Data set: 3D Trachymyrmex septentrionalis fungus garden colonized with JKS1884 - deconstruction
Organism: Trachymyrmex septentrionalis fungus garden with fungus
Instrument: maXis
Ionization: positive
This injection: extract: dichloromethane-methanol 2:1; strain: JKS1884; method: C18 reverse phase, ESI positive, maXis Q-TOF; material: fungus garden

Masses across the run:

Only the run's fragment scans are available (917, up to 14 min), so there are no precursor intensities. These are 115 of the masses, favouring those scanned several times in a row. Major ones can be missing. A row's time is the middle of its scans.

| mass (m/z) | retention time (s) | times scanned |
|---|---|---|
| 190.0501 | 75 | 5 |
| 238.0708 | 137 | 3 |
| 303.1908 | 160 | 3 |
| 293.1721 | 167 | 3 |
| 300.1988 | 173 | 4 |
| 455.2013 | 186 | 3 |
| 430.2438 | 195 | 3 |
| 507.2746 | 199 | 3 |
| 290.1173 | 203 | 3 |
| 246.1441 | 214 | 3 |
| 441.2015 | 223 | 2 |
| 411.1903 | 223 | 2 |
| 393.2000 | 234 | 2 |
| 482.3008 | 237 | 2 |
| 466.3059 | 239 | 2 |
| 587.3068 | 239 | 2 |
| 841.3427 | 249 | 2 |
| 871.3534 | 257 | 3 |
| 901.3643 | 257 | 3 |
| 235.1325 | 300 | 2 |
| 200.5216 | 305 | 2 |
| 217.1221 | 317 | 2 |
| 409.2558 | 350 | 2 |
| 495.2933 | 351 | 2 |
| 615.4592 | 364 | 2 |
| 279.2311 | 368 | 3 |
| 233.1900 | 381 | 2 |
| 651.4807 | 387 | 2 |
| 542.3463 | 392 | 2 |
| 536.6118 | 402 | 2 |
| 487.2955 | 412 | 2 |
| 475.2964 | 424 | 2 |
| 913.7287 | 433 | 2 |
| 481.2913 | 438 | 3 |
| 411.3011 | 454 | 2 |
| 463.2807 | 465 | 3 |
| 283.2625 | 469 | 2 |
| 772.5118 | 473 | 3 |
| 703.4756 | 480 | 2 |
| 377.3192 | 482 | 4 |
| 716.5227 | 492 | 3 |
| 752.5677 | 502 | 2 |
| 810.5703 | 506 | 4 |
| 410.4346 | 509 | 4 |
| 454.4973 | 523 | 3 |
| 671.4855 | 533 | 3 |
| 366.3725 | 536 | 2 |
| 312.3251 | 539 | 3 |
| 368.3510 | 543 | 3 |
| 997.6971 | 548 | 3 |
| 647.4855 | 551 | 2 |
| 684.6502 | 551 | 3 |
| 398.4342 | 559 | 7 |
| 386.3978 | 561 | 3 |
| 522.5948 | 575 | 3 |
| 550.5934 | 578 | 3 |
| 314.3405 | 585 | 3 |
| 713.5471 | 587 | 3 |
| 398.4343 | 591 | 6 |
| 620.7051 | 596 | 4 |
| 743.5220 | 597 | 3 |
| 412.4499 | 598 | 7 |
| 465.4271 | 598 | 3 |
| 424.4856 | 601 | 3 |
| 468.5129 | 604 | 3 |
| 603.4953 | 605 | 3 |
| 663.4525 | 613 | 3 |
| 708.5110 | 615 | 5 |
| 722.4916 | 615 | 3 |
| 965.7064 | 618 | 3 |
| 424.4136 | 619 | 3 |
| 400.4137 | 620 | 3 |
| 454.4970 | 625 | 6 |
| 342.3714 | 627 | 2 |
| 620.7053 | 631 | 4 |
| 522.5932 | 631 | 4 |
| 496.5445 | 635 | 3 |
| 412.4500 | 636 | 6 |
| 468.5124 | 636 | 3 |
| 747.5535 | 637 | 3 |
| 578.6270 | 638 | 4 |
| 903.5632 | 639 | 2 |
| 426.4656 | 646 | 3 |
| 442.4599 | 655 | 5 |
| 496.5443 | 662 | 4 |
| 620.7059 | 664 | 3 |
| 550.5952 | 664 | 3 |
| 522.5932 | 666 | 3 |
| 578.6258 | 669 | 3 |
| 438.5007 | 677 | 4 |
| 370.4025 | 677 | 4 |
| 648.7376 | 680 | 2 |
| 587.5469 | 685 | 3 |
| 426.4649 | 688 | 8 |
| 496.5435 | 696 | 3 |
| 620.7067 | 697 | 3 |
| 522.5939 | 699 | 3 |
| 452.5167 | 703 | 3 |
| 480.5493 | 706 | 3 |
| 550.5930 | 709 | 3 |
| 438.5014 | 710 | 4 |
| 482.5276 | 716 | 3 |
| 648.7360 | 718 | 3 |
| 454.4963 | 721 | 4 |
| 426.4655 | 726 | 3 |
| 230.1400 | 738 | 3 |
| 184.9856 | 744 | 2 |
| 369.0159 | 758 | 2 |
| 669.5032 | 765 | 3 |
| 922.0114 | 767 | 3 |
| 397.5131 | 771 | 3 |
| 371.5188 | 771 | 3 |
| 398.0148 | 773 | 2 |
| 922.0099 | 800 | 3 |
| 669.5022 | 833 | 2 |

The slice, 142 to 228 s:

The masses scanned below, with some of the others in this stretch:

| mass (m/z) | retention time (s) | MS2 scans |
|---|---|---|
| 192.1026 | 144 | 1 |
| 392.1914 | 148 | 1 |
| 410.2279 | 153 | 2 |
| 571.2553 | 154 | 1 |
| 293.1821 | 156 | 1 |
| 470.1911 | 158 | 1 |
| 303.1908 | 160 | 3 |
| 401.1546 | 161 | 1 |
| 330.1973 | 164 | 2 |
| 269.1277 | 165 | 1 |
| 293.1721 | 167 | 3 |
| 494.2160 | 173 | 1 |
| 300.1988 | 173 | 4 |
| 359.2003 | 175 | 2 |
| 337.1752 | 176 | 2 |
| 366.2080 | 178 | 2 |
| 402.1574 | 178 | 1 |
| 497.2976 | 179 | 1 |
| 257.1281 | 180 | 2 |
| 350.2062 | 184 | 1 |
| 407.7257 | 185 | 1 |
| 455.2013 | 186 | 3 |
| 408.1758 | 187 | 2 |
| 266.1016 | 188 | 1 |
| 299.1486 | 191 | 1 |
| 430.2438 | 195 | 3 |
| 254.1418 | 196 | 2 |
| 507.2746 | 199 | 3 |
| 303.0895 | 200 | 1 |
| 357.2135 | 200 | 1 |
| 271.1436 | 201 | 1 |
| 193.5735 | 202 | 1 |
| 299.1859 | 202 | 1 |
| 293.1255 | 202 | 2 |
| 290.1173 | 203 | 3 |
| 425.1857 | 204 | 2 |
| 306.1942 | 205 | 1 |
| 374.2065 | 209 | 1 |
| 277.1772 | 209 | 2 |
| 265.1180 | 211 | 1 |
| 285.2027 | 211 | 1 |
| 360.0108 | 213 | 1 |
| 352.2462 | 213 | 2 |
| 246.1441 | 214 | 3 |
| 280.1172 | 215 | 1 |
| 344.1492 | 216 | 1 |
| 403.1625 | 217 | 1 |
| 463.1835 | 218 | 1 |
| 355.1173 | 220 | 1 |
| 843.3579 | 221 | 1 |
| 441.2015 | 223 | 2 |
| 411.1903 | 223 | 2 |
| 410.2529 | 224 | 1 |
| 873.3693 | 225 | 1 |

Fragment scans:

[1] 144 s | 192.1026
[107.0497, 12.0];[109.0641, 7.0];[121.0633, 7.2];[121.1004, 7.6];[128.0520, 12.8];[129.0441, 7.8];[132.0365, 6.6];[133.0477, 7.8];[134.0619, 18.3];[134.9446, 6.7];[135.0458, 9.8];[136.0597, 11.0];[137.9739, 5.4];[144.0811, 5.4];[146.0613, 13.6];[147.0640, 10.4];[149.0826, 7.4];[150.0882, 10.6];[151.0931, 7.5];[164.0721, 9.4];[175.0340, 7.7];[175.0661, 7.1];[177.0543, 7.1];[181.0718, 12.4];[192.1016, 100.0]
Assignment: Composition C11H14NO2+; not identified further. This scan alone may not settle the call.

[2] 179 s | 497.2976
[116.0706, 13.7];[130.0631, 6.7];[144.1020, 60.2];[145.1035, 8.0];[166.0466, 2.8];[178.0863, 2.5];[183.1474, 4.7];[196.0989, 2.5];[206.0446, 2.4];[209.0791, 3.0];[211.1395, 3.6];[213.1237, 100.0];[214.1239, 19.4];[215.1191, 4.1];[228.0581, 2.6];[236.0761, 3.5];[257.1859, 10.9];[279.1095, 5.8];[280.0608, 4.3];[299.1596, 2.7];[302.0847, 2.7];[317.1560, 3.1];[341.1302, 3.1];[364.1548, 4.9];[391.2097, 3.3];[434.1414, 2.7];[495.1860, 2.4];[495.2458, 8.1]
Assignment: Likely formula C24H40N4O7 ([M+H]+, ion C24H41N4O7+). Class: Polypeptides.
Assigned peaks:
- 116.0706: C5H10NO2+
- 144.1020: C7H14NO2+
- 213.1237: C10H17N2O3+
- 214.1239: C14H16NO+
- 215.1191: C13H15N2O+
- 257.1859: C13H25N2O3+
- 279.1095: C12H15N4O4+

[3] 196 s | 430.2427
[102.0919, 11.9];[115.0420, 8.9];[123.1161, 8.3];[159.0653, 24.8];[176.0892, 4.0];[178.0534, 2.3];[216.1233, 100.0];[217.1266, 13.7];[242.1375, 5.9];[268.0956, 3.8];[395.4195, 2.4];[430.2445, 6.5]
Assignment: Likely COC(=O)CCC(=O)OCCN1C(C)(C)CC(OC(=O)CCC(=O)OC)CC1(C)C (C21H35NO8, [M+H]+).
Assigned peaks:
- 102.0919: C5H12NO+
- 159.0653: C7H11O4+ (*CCOC(=O)CCC(=O)OC)
- 216.1233: C10H18NO4+
- 430.2445: C21H36NO8+ precursor
Ranked candidates for C21H35NO8 [M+H]+:
- COC(=O)CCC(=O)OCCN1C(C)(C)CC(OC(=O)CCC(=O)OC)CC1(C)C 0.76
- something else 0.24

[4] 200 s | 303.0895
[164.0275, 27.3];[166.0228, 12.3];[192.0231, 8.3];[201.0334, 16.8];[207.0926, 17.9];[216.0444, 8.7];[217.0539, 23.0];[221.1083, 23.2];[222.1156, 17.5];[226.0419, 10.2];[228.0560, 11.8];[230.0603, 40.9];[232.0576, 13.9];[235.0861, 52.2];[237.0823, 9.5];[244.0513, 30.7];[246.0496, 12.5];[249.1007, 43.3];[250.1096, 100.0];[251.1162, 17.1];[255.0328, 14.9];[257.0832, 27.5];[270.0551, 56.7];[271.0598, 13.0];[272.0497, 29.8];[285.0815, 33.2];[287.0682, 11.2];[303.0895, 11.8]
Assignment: Neutral losses: CH5N to 272.0497. Formula candidates: C16H16ClN2O2+, score 0.77. The first would be C16H15ClN2O2 as [M+H]+. Under C16H16ClN2O2+: assigned ions: 257.0832 C15H14ClN2+, 255.0328 C14H8ClN2O+, 235.0861 C15H11N2O+, 226.0419 C14H9ClN+, 221.1083 C15H13N2+, 217.0539 C12H10ClN2+, 207.0926 C14H11N2+, 164.0275 C9H7ClN+. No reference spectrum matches.

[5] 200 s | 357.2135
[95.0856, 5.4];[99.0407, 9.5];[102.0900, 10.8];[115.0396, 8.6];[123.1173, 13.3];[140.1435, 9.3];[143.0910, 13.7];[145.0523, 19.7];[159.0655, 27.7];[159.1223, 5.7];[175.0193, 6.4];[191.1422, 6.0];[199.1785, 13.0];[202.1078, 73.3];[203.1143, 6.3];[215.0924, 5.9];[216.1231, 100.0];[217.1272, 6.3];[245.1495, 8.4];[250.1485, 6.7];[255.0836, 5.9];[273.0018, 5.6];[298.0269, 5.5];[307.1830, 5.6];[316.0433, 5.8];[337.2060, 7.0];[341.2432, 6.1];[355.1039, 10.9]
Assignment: Probably not a sample metabolite as such: magnesium adduct ion, MgC17H34N2O2Cl+.

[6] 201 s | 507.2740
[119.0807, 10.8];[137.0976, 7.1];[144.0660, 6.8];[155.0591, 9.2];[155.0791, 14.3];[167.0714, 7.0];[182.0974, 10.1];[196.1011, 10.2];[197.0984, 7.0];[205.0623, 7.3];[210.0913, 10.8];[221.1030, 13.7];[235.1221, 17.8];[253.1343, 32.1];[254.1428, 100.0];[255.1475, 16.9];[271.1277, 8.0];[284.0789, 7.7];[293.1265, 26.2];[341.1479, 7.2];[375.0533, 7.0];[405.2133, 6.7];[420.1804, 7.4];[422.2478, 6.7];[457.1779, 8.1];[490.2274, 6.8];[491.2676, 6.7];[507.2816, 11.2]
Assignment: Tentative composition C32H35N4O2+. This scan alone may not settle the call.
Assigned peaks:
- 182.0974: C13H12N+
- 196.1011: C13H12N2+•
- 210.0913: C14H12NO+
- 221.1030: C10H13N4O2+
- 253.1343: C16H17N2O+
- 254.1428: C16H18N2O+•
- 422.2478: C30H32NO+ (loss of C2H3N3O)
- 507.2816: C32H35N4O2+ precursor

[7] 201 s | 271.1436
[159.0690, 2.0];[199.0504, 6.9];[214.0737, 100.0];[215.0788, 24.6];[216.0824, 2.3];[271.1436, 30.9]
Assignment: [M+H]+, C16H18N2O2, CCC(C)C1NC(=O)c2c1n(C)c1ccccc1c2=O, Quinolactacin A [level 2].
Assigned peaks:
- 199.0504: C11H7N2O2+ (loss of C5H12)
- 214.0737: C12H10N2O2+•
- 271.1436: C16H19N2O2+ precursor

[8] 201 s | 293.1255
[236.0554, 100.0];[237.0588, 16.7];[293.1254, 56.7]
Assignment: Elutes with scan 7, and together they fit one molecule, C16H18N2O2, as [M+H]+ there and [M+Na]+ here. Likely Quinolactacin A, CCC(C)C1N=C(O)c2c1n(C)c1ccccc1c2=O (C16H18N2O2, [M+Na]+).
Assigned peaks:
- 236.0554: C12H9N2NaO2+•
- 293.1254: C16H18N2NaO2+ precursor
Ranked candidates for C16H18N2O2 [M+Na]+:
- Quinolactacin A, CCC(C)C1N=C(O)c2c1n(C)c1ccccc1c2=O 0.74
- Quinolactacin E, CC(C)CC1NC(=O)c2c1n(C)c1ccccc1c2=O 0.04
- something else 0.22

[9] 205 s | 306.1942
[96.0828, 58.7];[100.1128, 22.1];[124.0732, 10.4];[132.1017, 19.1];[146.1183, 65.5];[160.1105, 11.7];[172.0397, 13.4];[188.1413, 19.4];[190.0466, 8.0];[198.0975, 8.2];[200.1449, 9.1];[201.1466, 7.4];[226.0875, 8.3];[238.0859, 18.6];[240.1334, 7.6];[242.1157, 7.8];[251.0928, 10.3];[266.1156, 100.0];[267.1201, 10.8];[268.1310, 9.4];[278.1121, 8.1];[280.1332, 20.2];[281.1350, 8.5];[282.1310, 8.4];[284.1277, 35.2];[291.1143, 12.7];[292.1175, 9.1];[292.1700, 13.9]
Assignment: Low-mass fragments fit 146.1183 C7H16NO2+, 100.1128 C6H14N+. No formula scored well. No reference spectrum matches.

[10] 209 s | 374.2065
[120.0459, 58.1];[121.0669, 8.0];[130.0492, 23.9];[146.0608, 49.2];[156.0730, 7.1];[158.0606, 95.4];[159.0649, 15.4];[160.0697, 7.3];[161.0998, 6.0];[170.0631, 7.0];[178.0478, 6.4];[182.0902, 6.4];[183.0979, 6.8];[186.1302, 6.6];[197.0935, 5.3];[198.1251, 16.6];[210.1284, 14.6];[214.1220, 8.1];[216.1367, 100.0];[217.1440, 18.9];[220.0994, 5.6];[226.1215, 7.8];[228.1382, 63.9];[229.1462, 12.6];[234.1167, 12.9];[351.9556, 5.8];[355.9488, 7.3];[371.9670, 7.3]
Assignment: [M+H]+ of C20H27N3O4; best candidate, uncertain: Solitumine A, C=CC(C)(C)C1Nc2ccccc2C(=O)C1CNC(=O)CCC(N)C(=O)O. Class: Carboxylic acids and derivatives.
Assigned peaks:
- 130.0492: C5H8NO3+
- 146.0608: C9H8NO+
- 158.0606: C10H8NO+
- 197.0935: C9H13N2O3+
- 198.1251: C9H16N3O2+
- 210.1284: C15H16N+
- 214.1220: C14H16NO+
- 217.1440: C11H21O4+
- 228.1382: C15H18NO+
- 229.1462: C15H19NO+•
Ranked candidates for C20H27N3O4 [M+H]+:
- Solitumine A, C=CC(C)(C)C1Nc2ccccc2C(=O)C1CNC(=O)CCC(N)C(=O)O 0.65
- Solitumidine C, C=CC(C)(C)C1(CCNC(=O)CCC(N)C(=O)O)C(=O)Nc2ccccc21 0.03
- something else 0.32

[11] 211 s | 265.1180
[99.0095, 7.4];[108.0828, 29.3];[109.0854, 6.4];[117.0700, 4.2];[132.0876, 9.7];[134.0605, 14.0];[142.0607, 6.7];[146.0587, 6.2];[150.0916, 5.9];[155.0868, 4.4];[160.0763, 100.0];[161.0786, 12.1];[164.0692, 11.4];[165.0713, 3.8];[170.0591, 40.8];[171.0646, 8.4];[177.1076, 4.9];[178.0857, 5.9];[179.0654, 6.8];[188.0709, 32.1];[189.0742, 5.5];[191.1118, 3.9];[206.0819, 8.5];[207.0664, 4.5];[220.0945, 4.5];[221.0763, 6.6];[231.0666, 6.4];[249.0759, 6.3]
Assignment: Tentative composition C13H17N2O4+.
Assigned peaks:
- 117.0700: C9H9+
- 134.0605: C8H8NO+
- 150.0916: C9H12NO+
- 155.0868: C12H11+
- 160.0763: C10H10NO+
- 178.0857: C10H12NO2+ (loss of C3H5NO2)
- 188.0709: C11H10NO2+ (loss of C2H7NO2)
- 206.0819: C11H12NO3+ (loss of C2H5NO)
- 207.0664: C11H11O4+ (loss of C2H6N2)

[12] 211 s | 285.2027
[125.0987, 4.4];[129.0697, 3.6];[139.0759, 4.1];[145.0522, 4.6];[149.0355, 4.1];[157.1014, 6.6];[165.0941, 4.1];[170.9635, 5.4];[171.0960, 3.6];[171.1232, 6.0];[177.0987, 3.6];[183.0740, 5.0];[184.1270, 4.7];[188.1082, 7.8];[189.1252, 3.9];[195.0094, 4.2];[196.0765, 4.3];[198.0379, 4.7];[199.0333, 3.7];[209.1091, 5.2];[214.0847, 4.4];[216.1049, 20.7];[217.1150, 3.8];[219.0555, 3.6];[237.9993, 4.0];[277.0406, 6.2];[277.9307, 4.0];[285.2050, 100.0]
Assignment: No formula scored well. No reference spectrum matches.

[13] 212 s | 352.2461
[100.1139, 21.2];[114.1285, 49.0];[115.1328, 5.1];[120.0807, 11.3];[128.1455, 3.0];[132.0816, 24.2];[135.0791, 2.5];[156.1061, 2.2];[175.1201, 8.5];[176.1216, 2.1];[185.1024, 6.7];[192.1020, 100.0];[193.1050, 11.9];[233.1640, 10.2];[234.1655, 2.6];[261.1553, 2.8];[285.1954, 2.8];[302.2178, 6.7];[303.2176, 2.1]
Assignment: Low-mass fragments fit 132.0816 C9H10N+, 120.0807 C8H10N+, 114.1285 C7H16N+. Formula candidates: C20H34NO4+, score 0.31. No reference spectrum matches.

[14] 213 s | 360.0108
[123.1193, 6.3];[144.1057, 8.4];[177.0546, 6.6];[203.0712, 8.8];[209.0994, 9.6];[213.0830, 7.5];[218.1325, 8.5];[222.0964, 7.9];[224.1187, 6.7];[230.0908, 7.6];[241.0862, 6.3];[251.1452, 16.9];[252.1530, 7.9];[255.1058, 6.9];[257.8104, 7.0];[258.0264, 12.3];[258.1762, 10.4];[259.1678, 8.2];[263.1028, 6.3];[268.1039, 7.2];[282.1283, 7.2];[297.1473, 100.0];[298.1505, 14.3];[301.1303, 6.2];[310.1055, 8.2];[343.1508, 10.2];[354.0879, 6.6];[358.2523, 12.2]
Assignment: No formula scored well. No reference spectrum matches.

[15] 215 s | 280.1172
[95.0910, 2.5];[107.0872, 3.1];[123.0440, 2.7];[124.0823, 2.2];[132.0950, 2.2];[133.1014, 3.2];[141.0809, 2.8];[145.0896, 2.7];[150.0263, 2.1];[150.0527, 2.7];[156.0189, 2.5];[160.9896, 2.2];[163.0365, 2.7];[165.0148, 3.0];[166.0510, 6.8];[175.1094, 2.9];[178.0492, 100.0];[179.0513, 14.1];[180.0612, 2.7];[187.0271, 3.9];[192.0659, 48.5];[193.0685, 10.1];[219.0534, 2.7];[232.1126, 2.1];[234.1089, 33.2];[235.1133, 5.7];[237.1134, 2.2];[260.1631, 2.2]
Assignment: Composition C14H18NO5+; not identified further. This scan alone may not settle the call.

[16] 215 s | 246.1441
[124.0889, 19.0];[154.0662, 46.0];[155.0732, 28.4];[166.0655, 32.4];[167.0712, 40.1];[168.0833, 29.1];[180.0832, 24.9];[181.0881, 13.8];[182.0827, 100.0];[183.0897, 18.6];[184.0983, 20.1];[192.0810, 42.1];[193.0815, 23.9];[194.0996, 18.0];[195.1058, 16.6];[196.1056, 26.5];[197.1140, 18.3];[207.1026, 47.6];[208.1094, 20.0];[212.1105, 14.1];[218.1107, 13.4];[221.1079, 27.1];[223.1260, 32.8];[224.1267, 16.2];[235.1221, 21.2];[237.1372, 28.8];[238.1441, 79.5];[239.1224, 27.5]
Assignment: No formula scored well. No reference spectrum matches.

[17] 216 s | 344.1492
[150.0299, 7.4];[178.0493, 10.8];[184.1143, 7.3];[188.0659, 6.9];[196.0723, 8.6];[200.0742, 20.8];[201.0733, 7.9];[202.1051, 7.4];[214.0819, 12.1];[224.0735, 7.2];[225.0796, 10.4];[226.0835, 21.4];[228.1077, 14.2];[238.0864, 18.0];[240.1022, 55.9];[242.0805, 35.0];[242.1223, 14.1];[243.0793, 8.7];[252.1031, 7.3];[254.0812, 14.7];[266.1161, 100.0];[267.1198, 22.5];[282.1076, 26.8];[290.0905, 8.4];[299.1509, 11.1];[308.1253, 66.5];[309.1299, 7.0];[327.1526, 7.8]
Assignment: Composition C19H22NO5+; not identified further.
Assigned peaks:
- 178.0493: C9H8NO3+
- 225.0796: C14H11NO2+•
- 226.0835: C11H14O5+•
- 238.0864: C15H12NO2+
- 240.1022: C15H14NO2+
- 242.0805: C14H12NO3+
- 252.1031: C16H14NO2+ (loss of C3H8O3)
- 254.0812: C15H12NO3+ (loss of C4H10O2)
- 266.1161: C14H18O5+•
- 299.1509: C18H21NO3+•

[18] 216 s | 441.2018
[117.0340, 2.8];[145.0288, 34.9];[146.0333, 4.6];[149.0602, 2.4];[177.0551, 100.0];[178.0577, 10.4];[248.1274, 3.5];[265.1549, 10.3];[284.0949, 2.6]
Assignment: Formula C24H28N2O6, ion [M+H]+. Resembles Diferuloyl putrescine (c1cc(O)c(OC)cc1C=CC(=O)NCCCCNC(=O)C=Cc1ccc(O)c(OC)c1) but not peak for peak; possibly an isomer.
Assigned peaks:
- 117.0340: C8H5O+
- 145.0288: C9H5O2+
- 149.0602: C9H9O2+
- 177.0551: C10H9O3+
- 248.1274: C14H18NO3+
- 265.1549: C14H21N2O3+

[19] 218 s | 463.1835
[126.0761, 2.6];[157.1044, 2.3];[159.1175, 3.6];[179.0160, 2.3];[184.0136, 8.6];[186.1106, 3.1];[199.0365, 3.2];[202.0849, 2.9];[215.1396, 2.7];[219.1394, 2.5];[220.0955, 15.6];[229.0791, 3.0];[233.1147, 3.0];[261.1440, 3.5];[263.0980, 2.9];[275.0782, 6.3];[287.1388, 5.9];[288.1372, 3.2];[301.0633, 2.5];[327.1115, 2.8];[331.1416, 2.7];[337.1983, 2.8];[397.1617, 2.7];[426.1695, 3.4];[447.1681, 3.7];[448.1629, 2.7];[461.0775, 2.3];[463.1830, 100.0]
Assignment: Likely Diferuloyl putrescine, COc1cc(C=CC(=O)NCCCCNC(=O)C=Cc2ccc(O)c(OC)c2)ccc1O (C24H28N2O6, [M+Na]+). This ion alone may not settle the call.
Assigned peaks:
- 159.1175: C12H15+
- 184.0136: C9H5NaO3+•
- 186.1106: C7H17NNaO3+
- 202.0849: C10H13NNaO2+
- 215.1396: C10H19N2O3+
- 219.1394: C14H19O2+
- 220.0955: C10H15NNaO3+
- 229.0791: C7H14N2NaO5+
- 288.1372: C18H19NNaO+
- 327.1115: C19H16N2NaO2+
- 331.1416: C19H20N2NaO2+
- 397.1617: C21H26NaO6+ (loss of C3H2N2)
- 447.1681: C24H26NNaO6+•
- 448.1629: C23H25N2NaO6+•
- 463.1830: C24H28N2NaO6+ precursor

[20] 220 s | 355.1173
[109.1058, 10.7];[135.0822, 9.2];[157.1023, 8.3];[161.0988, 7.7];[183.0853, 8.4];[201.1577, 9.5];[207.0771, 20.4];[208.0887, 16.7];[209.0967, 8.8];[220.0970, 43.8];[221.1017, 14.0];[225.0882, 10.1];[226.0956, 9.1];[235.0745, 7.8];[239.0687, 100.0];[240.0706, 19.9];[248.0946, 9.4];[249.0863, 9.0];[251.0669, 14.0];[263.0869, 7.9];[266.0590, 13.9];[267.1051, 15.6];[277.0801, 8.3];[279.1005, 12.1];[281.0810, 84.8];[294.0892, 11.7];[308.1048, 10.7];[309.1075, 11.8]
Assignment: Composition C20H19O6+; not identified further. This scan alone may not settle the call.

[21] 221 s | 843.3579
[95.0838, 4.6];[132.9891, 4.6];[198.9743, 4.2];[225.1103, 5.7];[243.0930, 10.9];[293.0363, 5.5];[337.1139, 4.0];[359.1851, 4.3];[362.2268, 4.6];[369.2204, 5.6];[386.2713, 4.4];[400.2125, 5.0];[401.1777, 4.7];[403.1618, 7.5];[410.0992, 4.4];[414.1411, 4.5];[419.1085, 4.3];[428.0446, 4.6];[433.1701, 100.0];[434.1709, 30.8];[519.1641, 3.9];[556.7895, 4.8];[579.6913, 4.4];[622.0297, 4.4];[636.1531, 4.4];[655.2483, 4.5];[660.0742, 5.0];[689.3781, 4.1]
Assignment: Tentative composition C46H52N4NaO10+. This scan alone may not settle the call.
Assigned peaks:
- 225.1103: C10H18NaO4+
- 362.2268: C14H33N3NaO6+
- 386.2713: C24H36NO3+

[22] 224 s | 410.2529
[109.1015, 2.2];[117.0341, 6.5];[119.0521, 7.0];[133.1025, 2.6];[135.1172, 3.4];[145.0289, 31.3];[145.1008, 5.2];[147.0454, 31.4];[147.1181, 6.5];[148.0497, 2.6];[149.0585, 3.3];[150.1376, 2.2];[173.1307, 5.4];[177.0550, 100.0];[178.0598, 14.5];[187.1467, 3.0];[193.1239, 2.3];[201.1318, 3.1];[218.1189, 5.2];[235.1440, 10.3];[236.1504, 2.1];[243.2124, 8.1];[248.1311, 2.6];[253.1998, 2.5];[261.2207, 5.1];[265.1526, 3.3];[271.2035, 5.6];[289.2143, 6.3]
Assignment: Tentative composition C22H36NO6+.
Assigned peaks:
- 117.0341: C8H5O+
- 145.0289: C9H5O2+
- 145.1008: C11H13+
- 147.0454: C9H7O2+
- 147.1181: C11H15+
- 177.0550: C10H9O3+
- 218.1189: C13H16NO2+
- 243.2124: C18H27+
- 261.2207: C18H29O+
Ranked candidates for C22H32O6 [M+NH4]+:
- COc1cc(C=CC(=O)OCCCCCCCCCCCC(=O)O)ccc1O (in silico) 0.15
- something else 0.85

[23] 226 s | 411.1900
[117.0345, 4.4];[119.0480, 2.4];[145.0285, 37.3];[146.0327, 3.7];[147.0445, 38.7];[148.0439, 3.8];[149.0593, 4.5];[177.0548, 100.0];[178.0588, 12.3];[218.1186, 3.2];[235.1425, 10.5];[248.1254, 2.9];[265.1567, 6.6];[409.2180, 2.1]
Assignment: Likely COc1cc(C=CC(=O)NCCCCNC(=O)C=Cc2ccc(O)cc2)ccc1O (C23H26N2O5, [M+H]+).
Assigned peaks:
- 117.0345: C8H5O+
- 145.0285: C9H5O2+
- 147.0445: C9H7O2+ coumaroyl acylium
- 149.0593: C9H9O2+
- 177.0548: C10H9O3+ feruloyl acylium
- 265.1567: C14H21N2O3+
Ranked candidates for C23H26N2O5 [M+H]+:
- COc1cc(C=CC(=O)NCCCCNC(=O)C=Cc2ccc(O)cc2)ccc1O 0.71
- Coumaroyl feruloylputrescine, COc1cc(C=CC(=O)N(CCCCN)C(=O)C=Cc2ccc(O)cc2)ccc1O 0.04
- something else 0.25

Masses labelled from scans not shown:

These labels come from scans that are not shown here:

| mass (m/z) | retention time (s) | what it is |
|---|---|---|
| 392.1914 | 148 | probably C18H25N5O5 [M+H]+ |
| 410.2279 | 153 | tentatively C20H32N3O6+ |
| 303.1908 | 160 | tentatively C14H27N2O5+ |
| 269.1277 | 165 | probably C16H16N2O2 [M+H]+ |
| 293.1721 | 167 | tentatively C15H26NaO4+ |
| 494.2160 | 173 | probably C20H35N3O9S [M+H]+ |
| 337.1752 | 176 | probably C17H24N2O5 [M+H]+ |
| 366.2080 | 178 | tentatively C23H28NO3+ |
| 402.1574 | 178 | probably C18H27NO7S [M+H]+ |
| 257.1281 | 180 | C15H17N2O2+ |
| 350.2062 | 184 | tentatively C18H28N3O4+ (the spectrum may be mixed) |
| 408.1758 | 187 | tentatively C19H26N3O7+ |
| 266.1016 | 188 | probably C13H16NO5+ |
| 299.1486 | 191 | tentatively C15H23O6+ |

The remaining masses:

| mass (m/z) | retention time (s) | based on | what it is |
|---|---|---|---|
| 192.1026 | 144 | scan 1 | probably C11H14NO2+ |
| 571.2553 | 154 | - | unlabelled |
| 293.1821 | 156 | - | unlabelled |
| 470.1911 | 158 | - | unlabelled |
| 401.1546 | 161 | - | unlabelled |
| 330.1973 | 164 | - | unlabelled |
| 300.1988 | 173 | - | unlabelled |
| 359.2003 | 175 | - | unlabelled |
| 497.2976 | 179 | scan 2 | probably C24H40N4O7 [M+H]+ |
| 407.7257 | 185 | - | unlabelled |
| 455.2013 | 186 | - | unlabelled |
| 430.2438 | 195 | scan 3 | likely COC(=O)CCC(=O)OCCN1C(C)(C)CC(OC(=O)CCC(=O)OC)CC1(C)C, C21H35NO8 [M+H]+, usually a lab contaminant |
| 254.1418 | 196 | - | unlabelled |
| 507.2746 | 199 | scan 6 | tentatively C32H35N4O2+ |
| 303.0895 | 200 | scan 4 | unlabelled |
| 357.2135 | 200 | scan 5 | probably a magnesium adduct ion |
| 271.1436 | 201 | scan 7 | putatively Quinolactacin A, C16H18N2O2 [M+H]+ |
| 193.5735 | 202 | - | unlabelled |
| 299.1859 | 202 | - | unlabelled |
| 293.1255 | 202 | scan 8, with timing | probably [M+Na]+ of the molecule that gives 271.1436 (putatively Quinolactacin A) |
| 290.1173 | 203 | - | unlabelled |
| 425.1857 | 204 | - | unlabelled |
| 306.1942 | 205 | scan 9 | unlabelled |
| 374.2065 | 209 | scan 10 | tentatively Solitumine A, C20H27N3O4 [M+H]+ |
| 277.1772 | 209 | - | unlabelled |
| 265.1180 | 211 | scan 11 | tentatively C13H17N2O4+ |
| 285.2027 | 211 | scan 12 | unlabelled |
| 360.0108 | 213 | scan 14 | unlabelled |
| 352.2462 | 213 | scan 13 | unlabelled |
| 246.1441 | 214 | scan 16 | unlabelled |
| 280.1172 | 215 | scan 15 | probably C14H18NO5+ |
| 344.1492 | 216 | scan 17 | C19H22NO5+ |
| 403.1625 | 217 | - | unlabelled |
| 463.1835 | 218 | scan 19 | likely Diferuloyl putrescine, C24H28N2O6 [M+Na]+ |
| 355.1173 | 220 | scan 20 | probably C20H19O6+ |
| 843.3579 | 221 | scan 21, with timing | probably [2M+Na]+ of the molecule that gives 411.1903 (C23H26N2O5) |
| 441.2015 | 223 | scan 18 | tentatively Diferuloyl putrescine or an isomer, C24H28N2O6 [M+H]+ |
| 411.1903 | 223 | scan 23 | likely COc1cc(C=CC(=O)NCCCCNC(=O)C=Cc2ccc(O)cc2)ccc1O, C23H26N2O5 [M+H]+ |
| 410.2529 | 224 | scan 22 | tentatively C22H36NO6+ |
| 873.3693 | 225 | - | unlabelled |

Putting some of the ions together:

- At 201 s, 2 masses probably come from one molecule, putatively Quinolactacin A (C16H18N2O2): 271.1436 [M+H]+ and 293.1255 [M+Na]+.
- At 223 s, 2 masses probably come from one molecule, likely COc1cc(C=CC(=O)NCCCCNC(=O)C=Cc2ccc(O)cc2)ccc1O (C23H26N2O5): 411.1903 [M+H]+ and 843.3579 [2M+Na]+.